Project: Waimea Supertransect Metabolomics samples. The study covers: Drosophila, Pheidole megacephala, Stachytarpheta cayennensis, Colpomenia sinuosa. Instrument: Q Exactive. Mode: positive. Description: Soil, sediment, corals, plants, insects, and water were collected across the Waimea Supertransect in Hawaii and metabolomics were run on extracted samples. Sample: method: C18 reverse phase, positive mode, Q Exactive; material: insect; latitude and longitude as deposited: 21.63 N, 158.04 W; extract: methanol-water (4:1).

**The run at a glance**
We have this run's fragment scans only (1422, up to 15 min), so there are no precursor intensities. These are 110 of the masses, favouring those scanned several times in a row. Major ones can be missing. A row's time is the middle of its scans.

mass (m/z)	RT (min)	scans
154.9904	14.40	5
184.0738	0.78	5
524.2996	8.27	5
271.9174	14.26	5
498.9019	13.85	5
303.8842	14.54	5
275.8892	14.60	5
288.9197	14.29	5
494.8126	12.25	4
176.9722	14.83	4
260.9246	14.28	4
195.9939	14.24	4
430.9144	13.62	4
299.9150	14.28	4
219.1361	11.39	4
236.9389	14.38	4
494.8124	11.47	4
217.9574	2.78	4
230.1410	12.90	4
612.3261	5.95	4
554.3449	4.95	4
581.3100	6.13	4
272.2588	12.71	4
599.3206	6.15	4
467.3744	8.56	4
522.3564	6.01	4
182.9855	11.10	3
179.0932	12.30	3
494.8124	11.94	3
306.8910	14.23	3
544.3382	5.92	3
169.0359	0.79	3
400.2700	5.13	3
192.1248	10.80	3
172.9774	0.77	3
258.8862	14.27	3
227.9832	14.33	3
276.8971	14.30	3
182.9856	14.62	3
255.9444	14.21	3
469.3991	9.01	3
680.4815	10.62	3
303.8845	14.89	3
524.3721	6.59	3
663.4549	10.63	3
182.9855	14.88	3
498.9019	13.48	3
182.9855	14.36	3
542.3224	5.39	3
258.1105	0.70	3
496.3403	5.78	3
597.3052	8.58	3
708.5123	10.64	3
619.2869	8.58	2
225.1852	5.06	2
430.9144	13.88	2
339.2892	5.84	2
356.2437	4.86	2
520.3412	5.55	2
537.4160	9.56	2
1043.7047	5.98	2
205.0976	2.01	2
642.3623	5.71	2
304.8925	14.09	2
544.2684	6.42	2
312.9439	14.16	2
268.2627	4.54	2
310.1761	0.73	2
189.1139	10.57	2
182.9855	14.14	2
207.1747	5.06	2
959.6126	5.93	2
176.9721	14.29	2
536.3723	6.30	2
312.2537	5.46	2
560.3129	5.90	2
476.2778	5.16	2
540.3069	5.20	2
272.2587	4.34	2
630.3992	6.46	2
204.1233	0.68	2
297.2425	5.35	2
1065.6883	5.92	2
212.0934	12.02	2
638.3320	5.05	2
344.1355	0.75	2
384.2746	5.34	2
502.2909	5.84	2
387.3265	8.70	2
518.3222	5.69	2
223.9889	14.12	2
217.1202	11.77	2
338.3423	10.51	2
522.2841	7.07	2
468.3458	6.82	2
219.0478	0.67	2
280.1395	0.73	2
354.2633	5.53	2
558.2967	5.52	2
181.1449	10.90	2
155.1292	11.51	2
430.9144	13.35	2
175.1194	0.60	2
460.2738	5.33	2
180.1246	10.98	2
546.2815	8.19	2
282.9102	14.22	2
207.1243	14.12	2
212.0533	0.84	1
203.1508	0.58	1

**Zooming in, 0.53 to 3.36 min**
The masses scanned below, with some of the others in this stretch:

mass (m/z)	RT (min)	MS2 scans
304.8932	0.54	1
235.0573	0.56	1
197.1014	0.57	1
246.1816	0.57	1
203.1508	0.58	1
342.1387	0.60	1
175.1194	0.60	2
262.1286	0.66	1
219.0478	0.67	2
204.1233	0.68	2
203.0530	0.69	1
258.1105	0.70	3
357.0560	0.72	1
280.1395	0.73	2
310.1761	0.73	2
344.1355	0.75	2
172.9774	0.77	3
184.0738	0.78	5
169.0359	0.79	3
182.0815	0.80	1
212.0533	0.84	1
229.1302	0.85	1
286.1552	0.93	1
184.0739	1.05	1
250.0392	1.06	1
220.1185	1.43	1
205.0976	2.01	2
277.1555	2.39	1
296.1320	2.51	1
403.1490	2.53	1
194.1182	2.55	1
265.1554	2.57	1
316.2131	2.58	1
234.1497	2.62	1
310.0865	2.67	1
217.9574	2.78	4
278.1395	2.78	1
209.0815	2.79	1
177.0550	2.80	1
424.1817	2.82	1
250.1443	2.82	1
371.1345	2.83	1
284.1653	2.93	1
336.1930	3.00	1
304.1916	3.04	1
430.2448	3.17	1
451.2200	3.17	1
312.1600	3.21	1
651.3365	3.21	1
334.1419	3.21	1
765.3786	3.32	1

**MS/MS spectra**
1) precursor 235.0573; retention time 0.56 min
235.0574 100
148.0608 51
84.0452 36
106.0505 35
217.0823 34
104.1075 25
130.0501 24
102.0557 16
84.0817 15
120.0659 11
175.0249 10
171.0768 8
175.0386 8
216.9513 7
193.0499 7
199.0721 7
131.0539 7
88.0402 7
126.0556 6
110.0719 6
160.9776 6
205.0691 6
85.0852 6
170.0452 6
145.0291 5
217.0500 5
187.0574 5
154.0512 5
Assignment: The ion is C6H13KN4NaO2+. This ion alone may not settle the call.
Annotated peaks:
  84.0452 = C4H6NO+
  84.0817 = C5H10N+
  88.0402 = C3H6NO2+
  102.0557 = C4H8NO2+
  110.0719 = C5H8N3+
  175.0249 = C5H9KN2NaO+ (loss of CH4N2O)
  175.0386 = C6H8KN4+
  193.0499 = C6H10KN4O+
  235.0574 = C6H13KN4NaO2+ precursor

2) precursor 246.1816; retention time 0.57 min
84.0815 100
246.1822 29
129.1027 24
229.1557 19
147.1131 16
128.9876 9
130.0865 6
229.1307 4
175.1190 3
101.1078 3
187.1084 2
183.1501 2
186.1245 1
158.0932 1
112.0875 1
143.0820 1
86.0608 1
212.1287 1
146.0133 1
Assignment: Likely formula C11H23N3O3 ([M+H]+, ion C11H24N3O3+). Likely class: Carboxylic acids and derivatives.
Annotated peaks:
  84.0815 = C5H10N+
  129.1027 = C6H13N2O+
  130.0865 = C6H12NO2+
  147.1131 = C6H15N2O2+ (loss of C5H9NO)
  229.1557 = C11H21N2O3+ (loss of NH3)
  246.1822 = C11H24N3O3+ precursor

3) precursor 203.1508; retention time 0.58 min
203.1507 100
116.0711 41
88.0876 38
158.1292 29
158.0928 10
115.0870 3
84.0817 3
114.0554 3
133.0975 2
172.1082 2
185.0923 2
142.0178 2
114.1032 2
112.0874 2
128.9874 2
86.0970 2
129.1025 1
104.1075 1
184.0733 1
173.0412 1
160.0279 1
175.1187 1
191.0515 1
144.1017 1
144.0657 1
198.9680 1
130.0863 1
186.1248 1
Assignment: Likely formula C8H18N4O2 ([M+H]+, ion C8H19N4O2+).
Annotated peaks:
  84.0817 = C5H10N+
  88.0876 = C3H10N3+
  114.0554 = C5H8NO2+ (loss of C3H11N3)
  115.0870 = C5H11N2O+ (loss of C3H8N2O)
  116.0711 = C5H10NO2+ (loss of C3H9N3)
  133.0975 = C5H13N2O2+ (loss of C3H6N2)
  158.0928 = C6H12N3O2+ (loss of C2H7N)
  158.1292 = C7H16N3O+ (loss of CH3NO)
  172.1082 = C7H14N3O2+ (loss of CH5N)
  203.1507 = C8H19N4O2+ precursor
Structure candidates for C8H18N4O2 [M+H]+, most likely first:
  Symmetric dimethylarginine, CN=C(NC)NCCCC(N)C(=O)O 0.40
  something else 0.60

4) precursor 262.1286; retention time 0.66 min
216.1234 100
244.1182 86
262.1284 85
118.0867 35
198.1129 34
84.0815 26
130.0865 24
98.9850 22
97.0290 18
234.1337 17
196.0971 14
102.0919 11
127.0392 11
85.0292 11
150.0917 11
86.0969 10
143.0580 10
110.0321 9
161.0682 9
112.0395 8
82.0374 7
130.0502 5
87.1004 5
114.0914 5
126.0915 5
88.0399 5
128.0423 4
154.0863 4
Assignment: The ion is C11H20NO6+. Likely class: Carboxylic acids and derivatives.
Annotated peaks:
  84.0815 = C5H10N+
  85.0292 = C4H5O2+
  86.0969 = C5H12N+
  88.0399 = C3H6NO2+
  97.0290 = C5H5O2+
  102.0919 = C5H12NO+
  112.0395 = C5H6NO2+
  114.0914 = C6H12NO+
  118.0867 = C5H12NO2+
  126.0915 = C7H12NO+
  127.0392 = C6H7O3+
  130.0502 = C5H8NO3+
  130.0865 = C6H12NO2+
  150.0917 = C9H12NO+
  154.0863 = C8H12NO2+
  196.0971 = C10H14NO3+
  198.1129 = C10H16NO3+ (loss of CH2O2 + H2O)
  216.1234 = C10H18NO4+ (loss of CH2O2)
  262.1284 = C11H20NO6+ precursor
Structure candidates for C11H21NO7 [M+H-H2O]+, most likely first:
  N-(1-Deoxy-1-fructosyl)valine, CC(C)C(NCC1(O)OC(CO)C(O)C1O)C(=O)O 0.15
  CC(C)C(NCC(=O)C(O)C(O)C(O)CO)C(=O)O 0.10
  N-(1-deoxy-fructopyranos-1-yl)-valine betaine, CC(C)C(NCC1(O)OCC(O)C(O)C1O)C(=O)O 0.04
  something else 0.71

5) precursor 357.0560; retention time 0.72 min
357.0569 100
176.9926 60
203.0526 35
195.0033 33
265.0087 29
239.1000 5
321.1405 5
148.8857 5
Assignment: Likely formula C9H19O11P ([M+Na]+, ion C9H19NaO11P+).
Annotated peaks:
  176.9926 = C3H7NaO5P+
  195.0033 = C3H9NaO6P+
  265.0087 = C6H11NaO8P+ (loss of C3H8O3)
  357.0569 = C9H19NaO11P+ precursor
Structure candidates for C9H19O11P [M+Na]+, most likely first:
  Glycerylphosphoinositol, O=P(O)(OCC(O)CO)OC1C(O)C(O)C(O)C(O)C1O 0.30
  O=P(O)(OC(CO)CO)OC1C(O)C(O)C(O)C(O)C1O (in silico) 0.05
  O=P(O)(OCC(O)CO)OC1OC(CO)C(O)C(O)C1O 0.04
  something else 0.61

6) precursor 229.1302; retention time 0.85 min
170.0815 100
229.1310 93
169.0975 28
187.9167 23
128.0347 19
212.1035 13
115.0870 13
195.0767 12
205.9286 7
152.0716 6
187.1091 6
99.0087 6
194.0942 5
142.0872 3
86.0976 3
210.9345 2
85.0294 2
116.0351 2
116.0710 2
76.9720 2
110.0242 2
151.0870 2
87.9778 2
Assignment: Likely formula C9H16N4O3 ([M+H]+, ion C9H17N4O3+).
Annotated peaks:
  99.0087 = C4H3O3+
  115.0870 = C5H11N2O+
  128.0347 = C5H6NO3+
  152.0716 = C8H10NO2+ (loss of CH7N3O)
  169.0975 = C8H13N2O2+ (loss of CH4N2O)
  170.0815 = C8H12NO3+ (loss of CH5N3)
  187.1091 = C8H15N2O3+ (loss of CH2N2)
  194.0942 = C9H12N3O2+ (loss of H2O + NH3)
  212.1035 = C9H14N3O3+ (loss of NH3)
  229.1310 = C9H17N4O3+ precursor

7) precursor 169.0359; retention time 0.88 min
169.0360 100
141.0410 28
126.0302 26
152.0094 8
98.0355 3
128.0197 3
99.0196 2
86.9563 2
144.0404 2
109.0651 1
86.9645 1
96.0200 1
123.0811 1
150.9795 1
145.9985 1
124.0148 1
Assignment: Neutral formula C5H4N4O3 ([M+H]+); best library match Uric acid, SMILES O=c1[nH]c(=O)[nH]c2[nH]c(=O)[nH]c12.
Annotated peaks:
  96.0200 = C3H2N3O+ (loss of C2H3NO2)
  98.0355 = C3H4N3O+ (loss of C2HNO2)
  99.0196 = C3H3N2O2+ (loss of C2H2N2O)
  126.0302 = C4H4N3O2+ (loss of HNCO)
  141.0410 = C4H5N4O2+ (loss of CO)
  169.0360 = C5H5N4O3+ precursor

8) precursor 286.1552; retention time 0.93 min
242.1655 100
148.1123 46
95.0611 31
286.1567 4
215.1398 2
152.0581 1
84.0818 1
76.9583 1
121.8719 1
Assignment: Likely formula C16H19N3O2 ([M+H]+, ion C16H20N3O2+).
Annotated peaks:
  95.0611 = C5H7N2+
  148.1123 = C10H14N+
  242.1655 = C15H20N3+ (loss of CO2)
  286.1567 = C16H20N3O2+ precursor

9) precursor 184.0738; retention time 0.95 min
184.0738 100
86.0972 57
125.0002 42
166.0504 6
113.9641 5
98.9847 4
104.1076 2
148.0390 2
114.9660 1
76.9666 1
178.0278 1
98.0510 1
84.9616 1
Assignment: C5H15NO4P, seen as [M]+. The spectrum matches Phosphocholine, C[N+](C)(C)CCOP(=O)(O)O (MSI level 2).
Annotated peaks:
  86.0972 = C5H12N+ (loss of H3PO4)
  98.9847 = H4O4P+ (loss of C5H11N)
  104.1076 = C5H14NO+ choline
  125.0002 = C2H6O4P+ (loss of C3H9N)
  184.0738 = C5H15NO4P+ precursor

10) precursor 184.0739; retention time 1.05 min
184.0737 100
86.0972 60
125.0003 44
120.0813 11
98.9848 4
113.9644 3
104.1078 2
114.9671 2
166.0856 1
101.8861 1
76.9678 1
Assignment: Phosphocholine, C[N+](C)(C)CCOP(=O)([O-])O; C5H15NO4P, [M]+. No standard was run.
Annotated peaks:
  86.0972 = C5H12N+ (loss of H3PO4)
  98.9848 = H4O4P+ (loss of C5H11N)
  125.0003 = C2H6O4P+ (loss of C3H9N)
  184.0737 = C5H15NO4P+ precursor
Structure candidates for C5H14NO4P [M]+, most likely first:
  Phosphocholine, C[N+](C)(C)CCOP(=O)([O-])O 0.94
  something else 0.06

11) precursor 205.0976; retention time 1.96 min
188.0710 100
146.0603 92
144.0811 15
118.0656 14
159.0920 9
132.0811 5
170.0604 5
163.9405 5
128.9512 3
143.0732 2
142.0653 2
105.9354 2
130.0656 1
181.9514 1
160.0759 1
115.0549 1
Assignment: Neutral formula C11H12N2O2 ([M+H]+); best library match Tryptophan, SMILES NC(Cc1c[nH]c2ccccc12)C(=O)O. The spectrum does not separate it from O=C(O)CNCc1c[nH]c2ccccc12.
Annotated peaks:
  115.0549 = C9H7+ (loss of C2H6N2O2)
  118.0656 = C8H8N+ (loss of C3H5NO2)
  130.0656 = C9H8N+ (loss of C2H5NO2)
  132.0811 = C9H10N+ (loss of C2H3NO2)
  142.0653 = C10H8N+ (loss of CH5NO2)
  144.0811 = C10H10N+ (loss of CH3NO2)
  146.0603 = C9H8NO+ (loss of C2H5NO)
  159.0920 = C10H11N2+ (loss of CH2O2)
  160.0759 = C10H10NO+ (loss of CH3NO)
  170.0604 = C11H8NO+ (loss of H2O + NH3)
  188.0710 = C11H10NO2+ (loss of NH3)

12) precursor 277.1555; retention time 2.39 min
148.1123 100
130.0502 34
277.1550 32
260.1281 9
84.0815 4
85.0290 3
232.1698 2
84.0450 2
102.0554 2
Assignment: Likely formula C15H20N2O3 ([M+H]+, ion C15H21N2O3+).
Annotated peaks:
  84.0815 = C5H10N+
  130.0502 = C5H8NO3+
  148.1123 = C10H14N+
  277.1550 = C15H21N2O3+ precursor
Structure candidates for C15H20N2O3 [M+H]+, most likely first:
  NC(CCC(=O)Nc1cccc2c1CCCC2)C(=O)O (in silico) 0.13
  NC(CCC(=O)Nc1ccc2c(c1)CCCC2)C(=O)O (in silico) 0.04
  something else 0.83

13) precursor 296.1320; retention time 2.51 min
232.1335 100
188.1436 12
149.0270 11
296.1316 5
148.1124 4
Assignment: Likely formula C15H21NO3S ([M+H]+, ion C15H22NO3S+).
Annotated peaks:
  149.0270 = C5H9O3S+
  188.1436 = C13H18N+
  232.1335 = C14H18NO2+ (loss of CH4OS)
  296.1316 = C15H22NO3S+ precursor

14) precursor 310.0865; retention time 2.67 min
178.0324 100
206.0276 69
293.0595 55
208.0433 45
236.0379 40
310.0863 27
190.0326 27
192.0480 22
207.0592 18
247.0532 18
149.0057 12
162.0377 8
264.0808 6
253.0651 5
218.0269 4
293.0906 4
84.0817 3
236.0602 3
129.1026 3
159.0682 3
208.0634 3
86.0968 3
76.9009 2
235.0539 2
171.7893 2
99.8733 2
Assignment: Likely formula C13H15N3O4S ([M+H]+, ion C13H16N3O4S+). Likely class: Carboxylic acids and derivatives.
Annotated peaks:
  149.0057 = C8H5OS+
  162.0377 = C9H8NS+
  178.0324 = C9H8NOS+
  190.0326 = C10H8NOS+
  192.0480 = C10H10NOS+
  206.0276 = C10H8NO2S+
  207.0592 = C10H11N2OS+
  208.0433 = C10H10NO2S+
  236.0379 = C11H10NO3S+ (loss of C2H6N2O)
  253.0651 = C11H13N2O3S+ (loss of C2H3NO)
  264.0808 = C12H14N3O2S+ (loss of CH2O2)
  293.0595 = C13H13N2O4S+ (loss of NH3)
  310.0863 = C13H16N3O4S+ precursor
Structure candidates for C13H15N3O4S [M+H]+, most likely first:
  NC(Cc1cc(O)c2c(c1)SCC=N2)C(=O)NCC(=O)O (in silico) 0.12
  CNC(=O)C1=Nc2c(O)cc(CC(N)C(=O)O)cc2SC1 (in silico) 0.05
  something else 0.83

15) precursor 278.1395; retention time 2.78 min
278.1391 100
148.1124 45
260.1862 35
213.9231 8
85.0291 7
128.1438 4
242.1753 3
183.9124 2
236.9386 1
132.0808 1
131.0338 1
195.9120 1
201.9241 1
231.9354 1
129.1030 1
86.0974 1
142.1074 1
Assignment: The ion is C15H20NO4+.
Annotated peaks:
  85.0291 = C4H5O2+
  148.1124 = C10H14N+
  278.1391 = C15H20NO4+ precursor

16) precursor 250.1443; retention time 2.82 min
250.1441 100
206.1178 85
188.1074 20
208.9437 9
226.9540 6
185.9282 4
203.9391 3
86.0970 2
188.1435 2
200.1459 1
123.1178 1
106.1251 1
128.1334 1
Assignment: The ion is C14H20NO3+.
Annotated peaks:
  188.1074 = C12H14NO+ (loss of C2H6O2)
  206.1178 = C12H16NO2+ (loss of C2H4O)
  250.1441 = C14H20NO3+ precursor

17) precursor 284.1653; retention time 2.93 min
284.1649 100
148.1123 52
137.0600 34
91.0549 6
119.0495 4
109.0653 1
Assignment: The ion is C18H22NO2+.
Annotated peaks:
  91.0549 = C7H7+
  119.0495 = C8H7O+
  137.0600 = C8H9O2+
  148.1123 = C10H14N+
  284.1649 = C18H22NO2+ precursor

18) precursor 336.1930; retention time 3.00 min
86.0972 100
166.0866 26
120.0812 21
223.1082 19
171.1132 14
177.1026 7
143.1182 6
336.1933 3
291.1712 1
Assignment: [M+H]+ of C17H25N3O4; a weak lead is Ile-Gly-Phe, CCC(C)C(N)C(=O)NCC(=O)NC(Cc1ccccc1)C(=O)O or something close to it. Likely class: Polypeptides.
Annotated peaks:
  86.0972 = C5H12N+
  120.0812 = C8H10N+
  143.1182 = C7H15N2O+
  166.0866 = C9H12NO2+
  171.1132 = C8H15N2O2+
  177.1026 = C10H13N2O+
  223.1082 = C11H15N2O3+
  336.1933 = C17H26N3O4+ precursor

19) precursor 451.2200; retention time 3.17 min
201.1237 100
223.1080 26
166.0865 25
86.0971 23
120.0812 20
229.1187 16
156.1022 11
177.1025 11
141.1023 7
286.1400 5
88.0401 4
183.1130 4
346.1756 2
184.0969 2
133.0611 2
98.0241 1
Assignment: Likely formula C21H30N4O7 ([M+H]+, ion C21H31N4O7+). Likely class: Polypeptides.
Annotated peaks:
  86.0971 = C5H12N+
  120.0812 = C8H10N+
  141.1023 = C7H13N2O+
  156.1022 = C8H14NO2+
  166.0865 = C9H12NO2+
  177.1025 = C10H13N2O+
  201.1237 = C9H17N2O3+
  223.1080 = C11H15N2O3+
  229.1187 = C10H17N2O4+
Structure candidates for C21H30N4O7 [M+H]+, most likely first:
  CCC(C)C(NC(=O)C(N)CC(=O)O)C(=O)NCC(=O)NC(Cc1ccccc1)C(=O)O (in silico) 0.16
  something else 0.84

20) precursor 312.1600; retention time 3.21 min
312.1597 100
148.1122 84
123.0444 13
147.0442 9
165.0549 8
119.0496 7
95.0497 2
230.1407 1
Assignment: The ion is C19H22NO3+.
Annotated peaks:
  119.0496 = C8H7O+
  123.0444 = C7H7O2+
  147.0442 = C9H7O2+
  148.1122 = C10H14N+
  165.0549 = C9H9O3+
  312.1597 = C19H22NO3+ precursor

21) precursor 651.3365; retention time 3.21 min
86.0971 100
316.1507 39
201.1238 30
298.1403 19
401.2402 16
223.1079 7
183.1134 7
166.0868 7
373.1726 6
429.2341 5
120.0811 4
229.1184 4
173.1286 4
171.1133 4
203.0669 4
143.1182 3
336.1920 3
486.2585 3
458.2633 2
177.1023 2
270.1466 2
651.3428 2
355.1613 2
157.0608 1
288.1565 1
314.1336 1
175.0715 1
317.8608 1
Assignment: Tentative composition C30H47N6O10+.
Annotated peaks:
  86.0971 = C5H12N+
  120.0811 = C8H10N+
  166.0868 = C9H12NO2+
  183.1134 = C9H15N2O2+
  201.1238 = C9H17N2O3+
  373.1726 = C15H25N4O7+
  651.3428 = C30H47N6O10+ precursor

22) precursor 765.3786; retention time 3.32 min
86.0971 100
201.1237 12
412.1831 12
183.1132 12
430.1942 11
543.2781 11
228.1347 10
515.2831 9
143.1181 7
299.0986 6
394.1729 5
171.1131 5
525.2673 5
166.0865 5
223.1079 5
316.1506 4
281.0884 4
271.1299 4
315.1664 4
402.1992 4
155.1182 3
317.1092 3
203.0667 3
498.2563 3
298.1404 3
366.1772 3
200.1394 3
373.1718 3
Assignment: Likely formula C34H52N8O12 ([M+H]+, ion C34H53N8O12+).
Annotated peaks:
  86.0971 = C5H12N+
  143.1181 = C7H15N2O+
  166.0865 = C9H12NO2+
  171.1131 = C8H15N2O2+
  183.1132 = C9H15N2O2+
  201.1237 = C9H17N2O3+
  228.1347 = C10H18N3O3+
  271.1299 = C12H19N2O5+
  299.0986 = C10H19O10+

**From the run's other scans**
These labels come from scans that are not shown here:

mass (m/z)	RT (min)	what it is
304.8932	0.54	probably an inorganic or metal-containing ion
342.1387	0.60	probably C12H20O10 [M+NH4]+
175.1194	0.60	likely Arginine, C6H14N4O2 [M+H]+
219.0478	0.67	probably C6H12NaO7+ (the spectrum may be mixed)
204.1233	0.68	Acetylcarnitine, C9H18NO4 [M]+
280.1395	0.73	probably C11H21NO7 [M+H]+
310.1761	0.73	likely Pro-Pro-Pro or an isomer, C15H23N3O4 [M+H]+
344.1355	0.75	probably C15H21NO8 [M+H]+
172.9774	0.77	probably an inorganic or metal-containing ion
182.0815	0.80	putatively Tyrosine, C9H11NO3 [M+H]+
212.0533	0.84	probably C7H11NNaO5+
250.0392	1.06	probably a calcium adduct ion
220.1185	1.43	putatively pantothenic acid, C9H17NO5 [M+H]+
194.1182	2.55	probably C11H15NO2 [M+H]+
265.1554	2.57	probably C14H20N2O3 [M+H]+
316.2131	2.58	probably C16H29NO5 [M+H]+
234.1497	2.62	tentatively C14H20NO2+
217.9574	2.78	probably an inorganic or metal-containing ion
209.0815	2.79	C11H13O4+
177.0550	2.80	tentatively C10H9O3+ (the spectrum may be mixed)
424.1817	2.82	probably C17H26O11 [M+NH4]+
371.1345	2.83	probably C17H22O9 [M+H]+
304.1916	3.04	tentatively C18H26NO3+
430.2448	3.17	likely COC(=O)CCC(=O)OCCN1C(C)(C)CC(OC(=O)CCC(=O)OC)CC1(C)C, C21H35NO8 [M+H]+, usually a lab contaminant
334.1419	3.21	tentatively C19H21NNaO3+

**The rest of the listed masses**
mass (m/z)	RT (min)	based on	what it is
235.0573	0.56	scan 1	probably C6H13KN4NaO2+
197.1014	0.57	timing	probably [M+Na]+ of the molecule that gives 175.1194 (likely Arginine)
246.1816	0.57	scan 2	probably C11H23N3O3 [M+H]+
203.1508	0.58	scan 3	probably C8H18N4O2 [M+H]+
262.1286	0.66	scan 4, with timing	probably [M+H-H2O]+ of the molecule that gives 280.1395 (C11H21NO7)
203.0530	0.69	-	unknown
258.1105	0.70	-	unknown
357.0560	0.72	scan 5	probably C9H19O11P [M+Na]+
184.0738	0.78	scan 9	putatively Phosphocholine, C5H15NO4P [M]+
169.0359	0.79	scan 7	putatively Uric acid, C5H4N4O3 [M+H]+
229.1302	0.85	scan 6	probably C9H16N4O3 [M+H]+
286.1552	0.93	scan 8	probably C16H19N3O2 [M+H]+
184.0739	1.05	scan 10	Phosphocholine, C5H15NO4P [M]+
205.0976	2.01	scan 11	putatively Tryptophan or an isomer, C11H12N2O2 [M+H]+
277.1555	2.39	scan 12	probably C15H20N2O3 [M+H]+
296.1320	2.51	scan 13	probably C15H21NO3S [M+H]+
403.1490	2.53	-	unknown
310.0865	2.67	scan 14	probably C13H15N3O4S [M+H]+
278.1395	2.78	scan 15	C15H20NO4+
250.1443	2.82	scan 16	C14H20NO3+
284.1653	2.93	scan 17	C18H22NO2+
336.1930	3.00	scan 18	tentatively Ile-Gly-Phe or an isomer, C17H25N3O4 [M+H]+
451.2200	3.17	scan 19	probably C21H30N4O7 [M+H]+
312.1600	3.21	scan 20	C19H22NO3+
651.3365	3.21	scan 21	tentatively C30H47N6O10+
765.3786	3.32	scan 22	probably C34H52N8O12 [M+H]+

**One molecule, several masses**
- At 0.60 min, 2 masses probably come from one molecule, likely Arginine (C6H14N4O2): 175.1194 [M+H]+ and 197.1014 [M+Na]+.
- At 0.73 min, 2 masses probably come from one molecule, C11H21NO7: 280.1395 [M+H]+ and 262.1286 [M+H-H2O]+.